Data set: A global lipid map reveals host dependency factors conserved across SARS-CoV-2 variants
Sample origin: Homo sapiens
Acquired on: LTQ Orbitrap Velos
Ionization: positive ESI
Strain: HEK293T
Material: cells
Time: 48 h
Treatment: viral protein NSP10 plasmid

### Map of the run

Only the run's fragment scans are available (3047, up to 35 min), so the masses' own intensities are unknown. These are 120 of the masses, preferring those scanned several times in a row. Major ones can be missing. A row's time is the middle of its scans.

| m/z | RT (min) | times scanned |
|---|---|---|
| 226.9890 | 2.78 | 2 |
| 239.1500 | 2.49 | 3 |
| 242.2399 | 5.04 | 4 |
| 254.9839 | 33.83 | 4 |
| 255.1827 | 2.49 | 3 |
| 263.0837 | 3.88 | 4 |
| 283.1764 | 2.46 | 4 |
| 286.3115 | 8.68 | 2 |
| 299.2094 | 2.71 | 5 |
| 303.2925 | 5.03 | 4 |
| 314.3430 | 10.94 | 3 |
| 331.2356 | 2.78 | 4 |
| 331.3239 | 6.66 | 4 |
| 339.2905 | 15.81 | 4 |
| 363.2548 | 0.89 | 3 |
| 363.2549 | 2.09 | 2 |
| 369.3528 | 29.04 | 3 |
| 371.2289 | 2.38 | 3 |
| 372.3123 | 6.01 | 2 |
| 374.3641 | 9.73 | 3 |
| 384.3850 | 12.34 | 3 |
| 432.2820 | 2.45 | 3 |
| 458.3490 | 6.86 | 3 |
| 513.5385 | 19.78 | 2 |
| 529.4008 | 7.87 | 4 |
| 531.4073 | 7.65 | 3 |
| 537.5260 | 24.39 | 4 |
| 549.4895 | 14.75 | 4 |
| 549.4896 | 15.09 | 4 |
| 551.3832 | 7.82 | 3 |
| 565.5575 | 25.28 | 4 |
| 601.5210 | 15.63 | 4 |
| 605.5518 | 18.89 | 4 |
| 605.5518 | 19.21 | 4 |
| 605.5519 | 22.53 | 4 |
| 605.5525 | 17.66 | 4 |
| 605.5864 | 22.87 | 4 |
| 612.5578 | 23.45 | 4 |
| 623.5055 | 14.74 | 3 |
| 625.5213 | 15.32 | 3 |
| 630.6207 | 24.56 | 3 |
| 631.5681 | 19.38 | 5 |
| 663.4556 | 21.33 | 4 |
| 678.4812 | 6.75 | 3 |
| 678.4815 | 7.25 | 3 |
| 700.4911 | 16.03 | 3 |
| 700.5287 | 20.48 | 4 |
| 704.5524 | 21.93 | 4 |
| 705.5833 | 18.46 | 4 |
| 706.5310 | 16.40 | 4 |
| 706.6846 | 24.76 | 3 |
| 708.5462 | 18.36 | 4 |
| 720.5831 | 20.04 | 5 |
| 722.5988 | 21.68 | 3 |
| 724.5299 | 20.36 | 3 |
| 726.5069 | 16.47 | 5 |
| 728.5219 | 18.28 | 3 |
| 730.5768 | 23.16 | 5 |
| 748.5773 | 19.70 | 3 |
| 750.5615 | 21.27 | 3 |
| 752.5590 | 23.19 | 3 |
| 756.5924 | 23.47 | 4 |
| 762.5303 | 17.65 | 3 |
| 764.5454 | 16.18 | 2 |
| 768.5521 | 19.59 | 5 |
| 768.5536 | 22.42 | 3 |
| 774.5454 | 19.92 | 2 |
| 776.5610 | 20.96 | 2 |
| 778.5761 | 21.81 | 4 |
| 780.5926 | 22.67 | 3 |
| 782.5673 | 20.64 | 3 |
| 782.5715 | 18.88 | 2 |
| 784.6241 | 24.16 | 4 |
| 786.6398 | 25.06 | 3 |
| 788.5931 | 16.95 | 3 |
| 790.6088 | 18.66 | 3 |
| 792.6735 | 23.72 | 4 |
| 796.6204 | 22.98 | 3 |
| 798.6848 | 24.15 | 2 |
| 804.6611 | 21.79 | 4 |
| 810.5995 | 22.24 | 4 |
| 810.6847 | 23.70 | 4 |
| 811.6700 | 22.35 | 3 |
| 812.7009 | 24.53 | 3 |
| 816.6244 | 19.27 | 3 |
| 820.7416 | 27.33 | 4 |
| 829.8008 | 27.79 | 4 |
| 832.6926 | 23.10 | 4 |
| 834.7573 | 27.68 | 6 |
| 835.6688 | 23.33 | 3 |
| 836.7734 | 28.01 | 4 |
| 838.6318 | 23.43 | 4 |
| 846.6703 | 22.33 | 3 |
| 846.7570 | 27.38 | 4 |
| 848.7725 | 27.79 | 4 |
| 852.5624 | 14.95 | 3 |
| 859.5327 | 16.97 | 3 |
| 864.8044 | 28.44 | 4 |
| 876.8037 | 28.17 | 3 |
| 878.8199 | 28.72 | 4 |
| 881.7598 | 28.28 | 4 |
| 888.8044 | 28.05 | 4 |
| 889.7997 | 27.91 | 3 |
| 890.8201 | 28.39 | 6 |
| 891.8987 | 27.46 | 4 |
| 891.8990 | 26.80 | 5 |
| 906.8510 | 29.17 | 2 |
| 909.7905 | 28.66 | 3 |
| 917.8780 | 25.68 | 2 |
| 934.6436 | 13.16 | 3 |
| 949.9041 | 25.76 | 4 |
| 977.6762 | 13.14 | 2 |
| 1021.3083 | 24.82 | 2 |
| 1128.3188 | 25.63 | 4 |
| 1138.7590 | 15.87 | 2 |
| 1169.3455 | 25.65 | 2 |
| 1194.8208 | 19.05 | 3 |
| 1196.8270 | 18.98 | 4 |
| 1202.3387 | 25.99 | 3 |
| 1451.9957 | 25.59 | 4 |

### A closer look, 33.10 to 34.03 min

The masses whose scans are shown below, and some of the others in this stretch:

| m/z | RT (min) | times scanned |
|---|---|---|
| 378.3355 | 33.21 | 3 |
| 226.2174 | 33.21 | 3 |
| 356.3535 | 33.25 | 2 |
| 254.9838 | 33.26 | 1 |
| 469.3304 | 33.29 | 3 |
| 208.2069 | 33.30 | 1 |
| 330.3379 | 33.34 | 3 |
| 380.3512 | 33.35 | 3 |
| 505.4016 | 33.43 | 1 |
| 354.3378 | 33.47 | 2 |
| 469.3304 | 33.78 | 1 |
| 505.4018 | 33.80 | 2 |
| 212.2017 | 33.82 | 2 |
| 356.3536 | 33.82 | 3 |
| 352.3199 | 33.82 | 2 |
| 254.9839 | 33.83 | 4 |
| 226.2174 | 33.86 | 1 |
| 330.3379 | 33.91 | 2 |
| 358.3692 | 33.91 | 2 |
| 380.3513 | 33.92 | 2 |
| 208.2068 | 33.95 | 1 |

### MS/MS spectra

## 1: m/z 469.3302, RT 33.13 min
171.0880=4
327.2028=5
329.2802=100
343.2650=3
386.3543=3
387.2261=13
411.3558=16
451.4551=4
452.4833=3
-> Best ion formula, uncertain: C28H46NaO4+. A better scan would help confirm this.

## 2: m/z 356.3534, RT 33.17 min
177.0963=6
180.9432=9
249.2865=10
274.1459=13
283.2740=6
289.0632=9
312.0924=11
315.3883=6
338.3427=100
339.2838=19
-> C22H46NO2+; most likely C22H45NO2 as [M+H]+. No structure assigned.
Fragment ions:
  338.3427 = C22H44NO+

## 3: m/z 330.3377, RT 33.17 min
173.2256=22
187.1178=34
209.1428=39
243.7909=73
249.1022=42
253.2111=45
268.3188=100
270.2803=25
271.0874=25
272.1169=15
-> Best ion formula, uncertain: C20H44NO2+. Much of the strong signal is not assigned to this ion.

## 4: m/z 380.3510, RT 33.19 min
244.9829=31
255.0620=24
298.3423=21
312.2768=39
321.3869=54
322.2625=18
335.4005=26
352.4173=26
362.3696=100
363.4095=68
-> Best ion formula, uncertain: C22H47NNaO2+. This ion alone may not settle the call. Much of the strong signal is not assigned to this ion.

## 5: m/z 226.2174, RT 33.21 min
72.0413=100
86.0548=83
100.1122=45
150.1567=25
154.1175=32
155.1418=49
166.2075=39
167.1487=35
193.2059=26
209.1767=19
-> Best ion formula, uncertain: C14H28NO+. A better scan would help confirm this. Much of the strong signal is not assigned to this ion.

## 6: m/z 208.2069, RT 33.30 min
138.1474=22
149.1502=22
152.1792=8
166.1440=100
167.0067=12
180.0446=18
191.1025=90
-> Best ion formula, uncertain: C14H26N+. Much of the strong signal is not assigned to this ion.

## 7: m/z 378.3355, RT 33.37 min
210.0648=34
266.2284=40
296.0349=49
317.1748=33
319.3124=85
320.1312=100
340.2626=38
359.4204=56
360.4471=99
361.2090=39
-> Composition C22H45NNaO2+; not identified further. This ion alone may not settle the call. Much of the strong signal is not assigned to this ion.

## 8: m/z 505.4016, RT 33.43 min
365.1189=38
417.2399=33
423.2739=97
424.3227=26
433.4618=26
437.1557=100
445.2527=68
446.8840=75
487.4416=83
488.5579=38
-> Best ion formula, uncertain: C30H53N2O4+. A better scan would help confirm this. Much of the strong signal is not assigned to this ion.

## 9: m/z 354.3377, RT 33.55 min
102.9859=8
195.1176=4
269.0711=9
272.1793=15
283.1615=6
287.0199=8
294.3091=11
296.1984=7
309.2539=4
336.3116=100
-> Best ion formula, uncertain: C22H44NO2+. A better scan would help confirm this. Much of the strong signal is not assigned to this ion.

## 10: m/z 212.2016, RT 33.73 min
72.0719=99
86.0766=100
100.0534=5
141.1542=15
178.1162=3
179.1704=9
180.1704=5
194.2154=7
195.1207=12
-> Best ion formula, uncertain: C13H26NO+. Much of the strong signal is not assigned to this ion.

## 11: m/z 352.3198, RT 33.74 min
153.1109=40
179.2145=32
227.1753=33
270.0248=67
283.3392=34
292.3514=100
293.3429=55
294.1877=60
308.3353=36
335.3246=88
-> Best ion formula, uncertain: C20H43NNaO2+. This ion alone may not settle the call. Much of the strong signal is not assigned to this ion.

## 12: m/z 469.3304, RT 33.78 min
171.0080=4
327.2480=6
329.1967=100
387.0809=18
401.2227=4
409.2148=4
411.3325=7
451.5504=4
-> Best ion formula, uncertain: C28H46NaO4+. A better scan would help confirm this. Much of the strong signal is not assigned to this ion.

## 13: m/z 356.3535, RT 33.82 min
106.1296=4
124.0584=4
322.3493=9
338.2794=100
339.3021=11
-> Best ion formula, uncertain: C22H46NO2+. Much of the strong signal is not assigned to this ion.

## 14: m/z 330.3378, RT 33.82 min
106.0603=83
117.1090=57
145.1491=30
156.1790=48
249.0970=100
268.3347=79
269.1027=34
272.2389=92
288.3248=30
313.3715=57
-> Best ion formula, uncertain: C20H44NO2+. Much of the strong signal is not assigned to this ion.

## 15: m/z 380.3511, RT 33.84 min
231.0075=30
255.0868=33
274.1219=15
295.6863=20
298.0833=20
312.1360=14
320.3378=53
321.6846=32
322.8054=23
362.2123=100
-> Best ion formula, uncertain: C22H47NNaO2+. This ion alone may not settle the call. Much of the strong signal is not assigned to this ion.

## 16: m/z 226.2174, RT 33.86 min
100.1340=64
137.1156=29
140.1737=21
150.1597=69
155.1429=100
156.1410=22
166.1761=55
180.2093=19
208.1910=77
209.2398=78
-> Best ion formula, uncertain: C14H28NO+. Much of the strong signal is not assigned to this ion.

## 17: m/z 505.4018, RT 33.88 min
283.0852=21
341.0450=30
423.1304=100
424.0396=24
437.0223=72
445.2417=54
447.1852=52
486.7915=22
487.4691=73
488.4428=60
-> Best ion formula, uncertain: C30H53N2O4+. A better scan would help confirm this. Much of the strong signal is not assigned to this ion.

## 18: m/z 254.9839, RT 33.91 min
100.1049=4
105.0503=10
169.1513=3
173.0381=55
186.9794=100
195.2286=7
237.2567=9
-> Probably not a sample metabolite as such: salt cluster ion, C5H7O6Na4+. A better scan would help confirm this.

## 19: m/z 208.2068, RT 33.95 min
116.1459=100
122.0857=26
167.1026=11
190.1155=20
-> Best ion formula, uncertain: C14H26N+. Much of the strong signal is not assigned to this ion.

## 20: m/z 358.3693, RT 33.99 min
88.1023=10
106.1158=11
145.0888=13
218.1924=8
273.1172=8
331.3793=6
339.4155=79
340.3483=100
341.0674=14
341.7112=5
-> Best ion formula, uncertain: C22H48NO2+.

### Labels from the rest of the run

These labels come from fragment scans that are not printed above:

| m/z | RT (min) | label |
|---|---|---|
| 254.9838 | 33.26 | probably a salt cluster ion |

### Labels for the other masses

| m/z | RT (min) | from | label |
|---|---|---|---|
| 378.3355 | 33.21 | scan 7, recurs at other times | probably C22H45NNaO2+ (the spectrum may be mixed) (perhaps background, or a peak's tail) |
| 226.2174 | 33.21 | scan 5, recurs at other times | tentatively C14H28NO+ (the spectrum may be mixed) (perhaps background, or a peak's tail) |
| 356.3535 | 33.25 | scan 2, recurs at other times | probably C22H45NO2 [M+H]+ (perhaps background, or a peak's tail) |
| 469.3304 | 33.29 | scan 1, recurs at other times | tentatively C28H46NaO4+ (perhaps background, or a peak's tail) |
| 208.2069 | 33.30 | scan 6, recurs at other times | tentatively C14H26N+ (the spectrum may be mixed) (perhaps background, or a peak's tail) |
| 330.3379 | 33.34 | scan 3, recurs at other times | tentatively C20H44NO2+ (the spectrum may be mixed) (perhaps background, or a peak's tail) |
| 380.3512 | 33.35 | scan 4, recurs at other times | tentatively C22H47NNaO2+ (the spectrum may be mixed) (perhaps background, or a peak's tail) |
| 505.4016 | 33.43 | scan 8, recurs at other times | tentatively C30H53N2O4+ (the spectrum may be mixed) (perhaps background, or a peak's tail) |
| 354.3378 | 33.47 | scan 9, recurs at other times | tentatively C22H44NO2+ (the spectrum may be mixed) (perhaps background, or a peak's tail) |
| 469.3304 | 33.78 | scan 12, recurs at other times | tentatively C28H46NaO4+ (the spectrum may be mixed) (perhaps background, or a peak's tail) |
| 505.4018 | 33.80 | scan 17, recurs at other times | tentatively C30H53N2O4+ (the spectrum may be mixed) (perhaps background, or a peak's tail) |
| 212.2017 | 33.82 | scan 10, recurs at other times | tentatively C13H26NO+ (the spectrum may be mixed) (perhaps background, or a peak's tail) |
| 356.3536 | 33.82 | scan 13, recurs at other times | tentatively C22H46NO2+ (the spectrum may be mixed) (perhaps background, or a peak's tail) |
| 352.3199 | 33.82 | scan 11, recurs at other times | tentatively C20H43NNaO2+ (the spectrum may be mixed) (perhaps background, or a peak's tail) |
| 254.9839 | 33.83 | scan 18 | probably a salt cluster ion |
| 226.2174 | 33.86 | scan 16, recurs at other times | tentatively C14H28NO+ (the spectrum may be mixed) (perhaps background, or a peak's tail) |
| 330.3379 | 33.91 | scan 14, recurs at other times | tentatively C20H44NO2+ (the spectrum may be mixed) (perhaps background, or a peak's tail) |
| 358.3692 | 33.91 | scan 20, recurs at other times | tentatively C22H48NO2+ (perhaps background, or a peak's tail) |
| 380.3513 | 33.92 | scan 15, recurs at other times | tentatively C22H47NNaO2+ (the spectrum may be mixed) (perhaps background, or a peak's tail) |
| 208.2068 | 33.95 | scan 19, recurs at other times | tentatively C14H26N+ (the spectrum may be mixed) (perhaps background, or a peak's tail) |